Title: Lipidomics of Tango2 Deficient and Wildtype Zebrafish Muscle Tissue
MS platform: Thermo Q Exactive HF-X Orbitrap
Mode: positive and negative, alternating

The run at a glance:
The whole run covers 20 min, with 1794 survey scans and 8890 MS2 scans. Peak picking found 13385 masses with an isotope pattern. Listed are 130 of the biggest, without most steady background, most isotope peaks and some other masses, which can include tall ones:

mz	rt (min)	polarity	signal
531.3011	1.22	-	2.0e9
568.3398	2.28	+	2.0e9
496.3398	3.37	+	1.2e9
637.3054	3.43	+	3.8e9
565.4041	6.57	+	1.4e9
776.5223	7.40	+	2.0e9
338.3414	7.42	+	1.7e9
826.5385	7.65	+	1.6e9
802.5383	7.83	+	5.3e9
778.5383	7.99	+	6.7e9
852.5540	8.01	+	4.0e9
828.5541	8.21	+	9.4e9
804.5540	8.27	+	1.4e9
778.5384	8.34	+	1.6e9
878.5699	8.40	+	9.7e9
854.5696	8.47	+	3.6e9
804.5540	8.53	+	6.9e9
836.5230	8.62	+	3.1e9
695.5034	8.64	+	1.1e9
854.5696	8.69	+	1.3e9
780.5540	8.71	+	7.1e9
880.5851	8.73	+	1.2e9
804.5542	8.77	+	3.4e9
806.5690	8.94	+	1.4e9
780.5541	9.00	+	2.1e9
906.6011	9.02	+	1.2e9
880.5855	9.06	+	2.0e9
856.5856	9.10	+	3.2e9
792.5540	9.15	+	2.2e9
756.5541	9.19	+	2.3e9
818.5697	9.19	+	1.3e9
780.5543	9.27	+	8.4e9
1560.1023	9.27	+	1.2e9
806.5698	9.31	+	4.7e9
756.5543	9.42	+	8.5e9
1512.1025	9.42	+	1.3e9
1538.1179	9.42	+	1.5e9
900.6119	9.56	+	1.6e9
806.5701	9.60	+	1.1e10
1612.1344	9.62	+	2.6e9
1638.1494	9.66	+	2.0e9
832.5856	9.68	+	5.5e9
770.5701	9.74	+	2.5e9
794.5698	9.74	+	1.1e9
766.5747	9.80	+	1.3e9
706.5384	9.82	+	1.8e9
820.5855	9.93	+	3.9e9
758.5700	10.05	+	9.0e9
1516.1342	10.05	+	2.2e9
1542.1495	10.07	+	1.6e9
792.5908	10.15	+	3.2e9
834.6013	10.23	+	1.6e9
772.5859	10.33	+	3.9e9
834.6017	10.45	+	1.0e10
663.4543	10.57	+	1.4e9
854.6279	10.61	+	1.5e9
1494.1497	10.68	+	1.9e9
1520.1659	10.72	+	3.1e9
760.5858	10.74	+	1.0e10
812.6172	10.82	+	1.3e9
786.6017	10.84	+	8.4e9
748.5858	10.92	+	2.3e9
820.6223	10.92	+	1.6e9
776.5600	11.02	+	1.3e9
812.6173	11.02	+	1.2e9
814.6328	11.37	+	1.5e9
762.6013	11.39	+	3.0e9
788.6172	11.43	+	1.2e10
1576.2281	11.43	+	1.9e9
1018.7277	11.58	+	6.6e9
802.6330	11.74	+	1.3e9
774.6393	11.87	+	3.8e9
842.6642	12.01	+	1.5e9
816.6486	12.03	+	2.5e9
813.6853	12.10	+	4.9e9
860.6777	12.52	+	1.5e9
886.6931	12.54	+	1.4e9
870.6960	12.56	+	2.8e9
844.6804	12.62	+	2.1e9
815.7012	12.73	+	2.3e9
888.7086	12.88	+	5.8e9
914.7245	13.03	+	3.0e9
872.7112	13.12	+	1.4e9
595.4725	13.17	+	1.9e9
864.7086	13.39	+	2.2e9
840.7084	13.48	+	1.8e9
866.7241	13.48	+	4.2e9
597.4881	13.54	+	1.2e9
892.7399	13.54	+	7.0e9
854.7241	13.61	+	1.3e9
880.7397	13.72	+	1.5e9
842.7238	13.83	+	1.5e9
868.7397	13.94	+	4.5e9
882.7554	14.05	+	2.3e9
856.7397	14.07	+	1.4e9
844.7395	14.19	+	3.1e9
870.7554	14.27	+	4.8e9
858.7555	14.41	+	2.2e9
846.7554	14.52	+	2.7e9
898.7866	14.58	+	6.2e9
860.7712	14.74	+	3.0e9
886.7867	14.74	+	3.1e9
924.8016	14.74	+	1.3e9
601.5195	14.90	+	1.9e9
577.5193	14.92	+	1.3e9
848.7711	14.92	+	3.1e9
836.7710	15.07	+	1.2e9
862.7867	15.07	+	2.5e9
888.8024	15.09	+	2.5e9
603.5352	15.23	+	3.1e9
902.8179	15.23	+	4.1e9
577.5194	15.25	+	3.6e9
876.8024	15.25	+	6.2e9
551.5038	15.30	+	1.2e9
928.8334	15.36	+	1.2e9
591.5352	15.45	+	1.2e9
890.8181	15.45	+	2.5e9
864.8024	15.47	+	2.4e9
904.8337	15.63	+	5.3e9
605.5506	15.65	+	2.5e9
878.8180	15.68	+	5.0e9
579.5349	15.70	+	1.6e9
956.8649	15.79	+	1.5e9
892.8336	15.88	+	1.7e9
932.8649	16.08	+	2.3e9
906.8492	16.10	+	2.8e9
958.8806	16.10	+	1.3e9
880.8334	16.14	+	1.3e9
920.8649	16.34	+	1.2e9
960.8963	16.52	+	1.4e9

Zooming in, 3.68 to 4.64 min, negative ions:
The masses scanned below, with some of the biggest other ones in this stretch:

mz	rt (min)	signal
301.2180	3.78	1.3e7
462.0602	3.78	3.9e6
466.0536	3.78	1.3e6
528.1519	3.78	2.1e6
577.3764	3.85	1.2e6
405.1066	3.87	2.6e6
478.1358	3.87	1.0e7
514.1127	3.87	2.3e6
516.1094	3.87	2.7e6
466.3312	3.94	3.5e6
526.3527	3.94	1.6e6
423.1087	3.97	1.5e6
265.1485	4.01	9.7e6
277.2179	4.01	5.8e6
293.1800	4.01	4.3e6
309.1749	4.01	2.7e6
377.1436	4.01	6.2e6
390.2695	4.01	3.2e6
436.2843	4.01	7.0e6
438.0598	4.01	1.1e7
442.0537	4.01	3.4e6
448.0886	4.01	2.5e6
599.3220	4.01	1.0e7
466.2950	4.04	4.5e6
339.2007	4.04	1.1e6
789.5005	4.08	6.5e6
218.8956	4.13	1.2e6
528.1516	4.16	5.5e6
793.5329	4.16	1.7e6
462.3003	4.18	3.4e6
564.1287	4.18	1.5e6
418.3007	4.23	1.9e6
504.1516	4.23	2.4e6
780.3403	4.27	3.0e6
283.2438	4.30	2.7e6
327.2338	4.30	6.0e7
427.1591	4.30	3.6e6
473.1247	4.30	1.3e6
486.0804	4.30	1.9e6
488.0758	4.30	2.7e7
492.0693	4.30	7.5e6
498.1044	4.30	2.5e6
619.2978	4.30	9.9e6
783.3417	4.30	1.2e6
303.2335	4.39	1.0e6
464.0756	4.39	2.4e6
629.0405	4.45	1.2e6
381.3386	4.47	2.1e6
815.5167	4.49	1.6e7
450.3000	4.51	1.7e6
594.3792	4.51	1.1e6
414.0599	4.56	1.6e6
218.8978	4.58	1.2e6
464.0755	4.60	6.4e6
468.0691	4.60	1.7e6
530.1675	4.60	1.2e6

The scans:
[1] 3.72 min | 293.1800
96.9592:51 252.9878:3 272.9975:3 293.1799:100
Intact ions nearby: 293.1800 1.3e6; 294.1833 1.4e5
Ion C14H29O4S-, likely [M-H]- of C14H30O4S; structure open.

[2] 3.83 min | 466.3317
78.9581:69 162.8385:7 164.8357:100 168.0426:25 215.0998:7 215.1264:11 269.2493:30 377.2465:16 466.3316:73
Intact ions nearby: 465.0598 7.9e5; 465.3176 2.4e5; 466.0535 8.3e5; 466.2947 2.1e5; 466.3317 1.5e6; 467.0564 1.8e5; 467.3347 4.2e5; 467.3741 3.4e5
Ion formula C23H49NO6P-; adduct and structure open. A better scan would help confirm this.

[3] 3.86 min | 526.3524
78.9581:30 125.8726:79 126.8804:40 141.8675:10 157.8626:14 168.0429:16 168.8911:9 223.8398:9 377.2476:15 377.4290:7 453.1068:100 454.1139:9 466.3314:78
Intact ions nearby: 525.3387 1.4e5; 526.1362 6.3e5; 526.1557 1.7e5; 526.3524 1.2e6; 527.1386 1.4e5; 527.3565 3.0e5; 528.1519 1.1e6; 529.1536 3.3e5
Tentative composition C25H53NO8P-. Another ion of the same compound would help confirm this. Much of the strong signal is not assigned to this ion.

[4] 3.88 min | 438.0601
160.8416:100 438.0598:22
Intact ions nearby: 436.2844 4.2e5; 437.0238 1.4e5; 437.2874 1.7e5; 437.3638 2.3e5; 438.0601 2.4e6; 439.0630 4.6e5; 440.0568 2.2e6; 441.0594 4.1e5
Reads as inorganic or metal-containing ion. A better scan would help confirm this. Estimated probability 0.78.

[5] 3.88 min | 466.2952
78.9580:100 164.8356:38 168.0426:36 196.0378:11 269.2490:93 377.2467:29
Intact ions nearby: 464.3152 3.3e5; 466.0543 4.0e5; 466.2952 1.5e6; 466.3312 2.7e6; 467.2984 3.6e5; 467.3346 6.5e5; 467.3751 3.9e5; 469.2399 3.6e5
Ion formula C22H45NO7P-; adduct and structure open. Estimated probability 0.97. Class: Glycerophospholipids. A better scan would help confirm this. The spectrum may be mixed.
Peaks: 377.2467: C19H38O5P-; 269.2490: C17H33O2-; 168.0426: C8H8O4-•

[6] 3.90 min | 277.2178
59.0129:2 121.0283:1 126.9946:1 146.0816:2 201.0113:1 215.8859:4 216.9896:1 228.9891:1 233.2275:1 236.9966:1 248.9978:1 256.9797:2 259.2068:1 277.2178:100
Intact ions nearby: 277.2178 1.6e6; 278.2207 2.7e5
Tentative composition C18H29O2-.

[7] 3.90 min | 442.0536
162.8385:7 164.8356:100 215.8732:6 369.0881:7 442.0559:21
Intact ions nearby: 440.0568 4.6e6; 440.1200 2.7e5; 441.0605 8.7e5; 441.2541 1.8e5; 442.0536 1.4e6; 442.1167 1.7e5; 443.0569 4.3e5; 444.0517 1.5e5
Reads as inorganic or metal-containing ion. Estimated probability 0.80.

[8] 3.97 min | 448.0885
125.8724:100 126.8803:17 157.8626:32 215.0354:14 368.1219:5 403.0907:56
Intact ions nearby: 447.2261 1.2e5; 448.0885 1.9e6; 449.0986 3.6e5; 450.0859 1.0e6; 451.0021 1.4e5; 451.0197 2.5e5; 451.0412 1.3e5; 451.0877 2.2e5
Reads as inorganic or metal-containing ion. Estimated probability 0.80.

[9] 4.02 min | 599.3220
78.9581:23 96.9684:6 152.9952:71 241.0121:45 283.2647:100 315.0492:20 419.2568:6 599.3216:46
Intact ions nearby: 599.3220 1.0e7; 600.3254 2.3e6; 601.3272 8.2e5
[M-H]- of LPI 18:0, C27H53O12P (rule-based lipid annotation).
Peaks: 599.3216: C27H52O12P- (precursor); 315.0492: C9H16O10P-; 283.2647: C18H35O2-; 241.0121: C6H10O8P-

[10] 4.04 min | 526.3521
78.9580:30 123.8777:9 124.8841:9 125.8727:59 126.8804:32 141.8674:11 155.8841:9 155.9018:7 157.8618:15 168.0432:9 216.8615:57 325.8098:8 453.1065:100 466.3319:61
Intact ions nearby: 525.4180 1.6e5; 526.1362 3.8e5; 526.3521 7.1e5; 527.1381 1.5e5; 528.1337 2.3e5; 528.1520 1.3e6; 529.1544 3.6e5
Tentative composition C25H53NO8P-. Another ion of the same compound would help confirm this. Much of the strong signal is not assigned to this ion.

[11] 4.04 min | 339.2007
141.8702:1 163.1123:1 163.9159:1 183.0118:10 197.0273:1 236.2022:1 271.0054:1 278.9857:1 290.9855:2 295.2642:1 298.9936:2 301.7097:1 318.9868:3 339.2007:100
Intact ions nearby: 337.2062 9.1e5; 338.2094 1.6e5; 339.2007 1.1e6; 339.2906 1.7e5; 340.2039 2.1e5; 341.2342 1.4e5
Ion C19H31O3S-, likely [M-H]- of C19H32O3S; structure open.

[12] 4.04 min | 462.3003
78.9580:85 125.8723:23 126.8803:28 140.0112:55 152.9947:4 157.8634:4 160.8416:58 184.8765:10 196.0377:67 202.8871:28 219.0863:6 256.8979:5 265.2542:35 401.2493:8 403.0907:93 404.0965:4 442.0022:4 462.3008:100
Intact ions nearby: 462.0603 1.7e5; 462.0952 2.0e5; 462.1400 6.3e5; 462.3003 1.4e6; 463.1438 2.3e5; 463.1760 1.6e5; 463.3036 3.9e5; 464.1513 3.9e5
Ion formula C23H45NO6P-; adduct and structure open. A better scan would help confirm this.

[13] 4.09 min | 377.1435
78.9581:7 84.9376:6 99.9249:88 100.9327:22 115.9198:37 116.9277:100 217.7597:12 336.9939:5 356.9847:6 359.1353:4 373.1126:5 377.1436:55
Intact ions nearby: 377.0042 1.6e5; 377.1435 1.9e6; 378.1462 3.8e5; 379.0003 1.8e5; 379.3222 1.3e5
Reads as iron adduct ion (FeC16H32NO3Cl-). Estimated probability 0.59.

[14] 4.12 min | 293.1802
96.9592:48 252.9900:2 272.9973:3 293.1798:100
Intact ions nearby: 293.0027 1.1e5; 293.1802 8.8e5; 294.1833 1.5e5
Ion C14H29O4S-, likely [M-H]- of C14H30O4S; structure open.

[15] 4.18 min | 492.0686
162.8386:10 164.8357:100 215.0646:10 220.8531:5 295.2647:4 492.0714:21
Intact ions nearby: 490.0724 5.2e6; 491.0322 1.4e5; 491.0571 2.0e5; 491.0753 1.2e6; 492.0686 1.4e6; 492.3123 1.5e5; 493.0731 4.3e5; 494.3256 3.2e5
Reads as inorganic or metal-containing ion. Estimated probability 0.80.

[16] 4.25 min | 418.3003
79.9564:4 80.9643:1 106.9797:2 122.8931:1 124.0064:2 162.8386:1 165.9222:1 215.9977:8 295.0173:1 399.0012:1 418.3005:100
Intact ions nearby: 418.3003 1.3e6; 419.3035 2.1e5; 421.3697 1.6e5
Tentative composition C22H44NO4S-.

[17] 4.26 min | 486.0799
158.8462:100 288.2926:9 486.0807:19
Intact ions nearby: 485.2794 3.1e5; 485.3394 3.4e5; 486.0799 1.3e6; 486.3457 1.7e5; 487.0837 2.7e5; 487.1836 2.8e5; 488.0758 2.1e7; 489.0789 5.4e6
Reads as inorganic or metal-containing ion. Estimated probability 0.65.

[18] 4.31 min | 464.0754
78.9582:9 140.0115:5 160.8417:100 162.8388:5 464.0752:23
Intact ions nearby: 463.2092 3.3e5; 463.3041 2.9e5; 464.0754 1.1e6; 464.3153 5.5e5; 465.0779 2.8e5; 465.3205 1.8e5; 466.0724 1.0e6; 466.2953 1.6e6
Reads as inorganic or metal-containing ion. Estimated probability 0.80.

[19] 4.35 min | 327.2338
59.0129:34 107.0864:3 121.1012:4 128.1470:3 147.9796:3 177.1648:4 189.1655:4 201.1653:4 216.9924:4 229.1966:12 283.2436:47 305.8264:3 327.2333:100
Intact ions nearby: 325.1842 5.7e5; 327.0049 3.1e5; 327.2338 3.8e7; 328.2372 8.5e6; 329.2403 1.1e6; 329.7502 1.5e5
Lipid FA 22:6 (C22H32O2, [M-H]-); chains and positions are not fixed. Estimated probability 0.92.
Peaks: 327.2333: C22H31O2- (precursor); 283.2436: C21H31-; 229.1966: C17H25-; 201.1653: C15H21-; 189.1655: C14H21-; 177.1648: C13H21-; 107.0864: C8H11-

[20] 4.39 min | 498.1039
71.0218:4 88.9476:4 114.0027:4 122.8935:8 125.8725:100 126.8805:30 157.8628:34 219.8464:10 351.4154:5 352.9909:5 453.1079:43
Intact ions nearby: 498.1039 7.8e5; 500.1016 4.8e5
Reads as inorganic or metal-containing ion. Estimated probability 0.80.

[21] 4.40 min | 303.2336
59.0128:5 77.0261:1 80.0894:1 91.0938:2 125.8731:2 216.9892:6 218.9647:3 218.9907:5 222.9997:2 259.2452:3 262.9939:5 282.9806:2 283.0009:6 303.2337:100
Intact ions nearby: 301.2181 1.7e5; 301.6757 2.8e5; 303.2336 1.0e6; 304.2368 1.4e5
Tentative composition C20H31O2-. A better scan would help confirm this.

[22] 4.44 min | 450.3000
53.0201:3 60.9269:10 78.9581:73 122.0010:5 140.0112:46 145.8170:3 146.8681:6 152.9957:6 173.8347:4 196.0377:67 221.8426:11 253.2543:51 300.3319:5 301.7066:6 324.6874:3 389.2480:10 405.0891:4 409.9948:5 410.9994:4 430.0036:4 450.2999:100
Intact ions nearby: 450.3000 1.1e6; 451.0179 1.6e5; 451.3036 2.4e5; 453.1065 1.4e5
Tentative composition C22H45NO6P-. The call may need more than this one scan.

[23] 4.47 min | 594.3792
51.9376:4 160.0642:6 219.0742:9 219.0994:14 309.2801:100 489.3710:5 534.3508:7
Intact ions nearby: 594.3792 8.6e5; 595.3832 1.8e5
Likely the lipid LPC 20:1 (C28H56NO7P, [M+HCOO]-). Estimated probability 0.75.
Peaks: 309.2801: C20H37O2-

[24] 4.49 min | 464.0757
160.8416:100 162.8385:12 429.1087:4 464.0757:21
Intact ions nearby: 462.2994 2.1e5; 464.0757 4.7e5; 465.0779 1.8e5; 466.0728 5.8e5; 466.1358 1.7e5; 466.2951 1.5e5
Reads as inorganic or metal-containing ion. Estimated probability 0.80.

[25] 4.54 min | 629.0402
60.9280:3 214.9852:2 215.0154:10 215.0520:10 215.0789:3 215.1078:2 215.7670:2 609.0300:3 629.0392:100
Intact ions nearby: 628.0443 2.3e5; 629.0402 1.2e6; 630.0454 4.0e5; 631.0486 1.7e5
Ranked ion formulas (unconfirmed): C20H22O21P- 0.48; C27H17O18- 0.19. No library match.

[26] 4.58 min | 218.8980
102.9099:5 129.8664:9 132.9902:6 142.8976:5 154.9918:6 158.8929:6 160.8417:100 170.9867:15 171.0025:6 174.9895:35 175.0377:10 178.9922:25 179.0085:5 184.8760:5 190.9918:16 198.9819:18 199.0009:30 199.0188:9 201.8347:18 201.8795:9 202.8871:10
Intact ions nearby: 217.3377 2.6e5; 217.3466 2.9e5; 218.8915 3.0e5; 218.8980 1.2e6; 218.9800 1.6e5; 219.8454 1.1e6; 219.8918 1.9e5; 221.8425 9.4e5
Reads as inorganic or metal-containing ion. Estimated probability 0.80.

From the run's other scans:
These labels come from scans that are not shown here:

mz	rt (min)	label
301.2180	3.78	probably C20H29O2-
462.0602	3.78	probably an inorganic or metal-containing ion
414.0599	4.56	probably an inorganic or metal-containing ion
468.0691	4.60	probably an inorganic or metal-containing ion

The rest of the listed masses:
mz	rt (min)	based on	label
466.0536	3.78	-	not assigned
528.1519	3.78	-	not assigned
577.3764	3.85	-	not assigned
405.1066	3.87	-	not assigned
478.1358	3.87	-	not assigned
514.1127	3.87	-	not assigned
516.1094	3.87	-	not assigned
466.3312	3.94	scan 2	probably C23H49NO6P-
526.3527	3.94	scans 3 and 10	tentatively C25H53NO8P- (the spectrum may be mixed)
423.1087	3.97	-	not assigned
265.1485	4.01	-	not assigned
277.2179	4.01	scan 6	tentatively C18H29O2-
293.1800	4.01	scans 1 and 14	probably C14H30O4S [M-H]-
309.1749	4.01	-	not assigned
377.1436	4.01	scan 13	probably an iron adduct ion
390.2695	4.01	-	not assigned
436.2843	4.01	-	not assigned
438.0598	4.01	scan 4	probably an inorganic or metal-containing ion
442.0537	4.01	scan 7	probably an inorganic or metal-containing ion
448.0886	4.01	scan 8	probably an inorganic or metal-containing ion
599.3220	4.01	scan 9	LPI 18:0, C27H53O12P [M-H]-
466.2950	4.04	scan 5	probably C22H45NO7P- (the spectrum may be mixed)
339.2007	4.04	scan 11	probably C19H32O3S [M-H]-
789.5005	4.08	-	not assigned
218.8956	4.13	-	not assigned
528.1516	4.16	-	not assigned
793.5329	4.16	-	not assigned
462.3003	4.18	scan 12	probably C23H45NO6P-
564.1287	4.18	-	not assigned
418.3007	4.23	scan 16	tentatively C22H44NO4S-
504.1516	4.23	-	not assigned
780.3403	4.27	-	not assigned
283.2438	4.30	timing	probably an in-source fragment of the molecule that gives 327.2338 (FA 22:6)
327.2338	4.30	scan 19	FA 22:6, C22H32O2 [M-H]-
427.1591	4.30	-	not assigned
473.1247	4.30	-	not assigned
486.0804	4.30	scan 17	probably an inorganic or metal-containing ion
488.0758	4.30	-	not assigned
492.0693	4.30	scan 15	probably an inorganic or metal-containing ion
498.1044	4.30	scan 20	probably an inorganic or metal-containing ion
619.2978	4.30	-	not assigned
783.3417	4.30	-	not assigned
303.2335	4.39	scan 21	tentatively C20H31O2-
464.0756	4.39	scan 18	probably an inorganic or metal-containing ion
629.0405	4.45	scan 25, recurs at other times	not assigned (perhaps background, or a peak's tail)
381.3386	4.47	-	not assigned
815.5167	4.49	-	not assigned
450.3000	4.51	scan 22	tentatively C22H45NO6P-
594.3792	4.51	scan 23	likely LPC 20:1, C28H56NO7P [M+HCOO]-
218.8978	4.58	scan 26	probably an inorganic or metal-containing ion
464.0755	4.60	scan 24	probably an inorganic or metal-containing ion
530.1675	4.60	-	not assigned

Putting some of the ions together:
- At 4.30 min, 2 masses probably come from one molecule, FA 22:6 (C22H32O2): 327.2338 [M-H]- and 283.2438 fragment.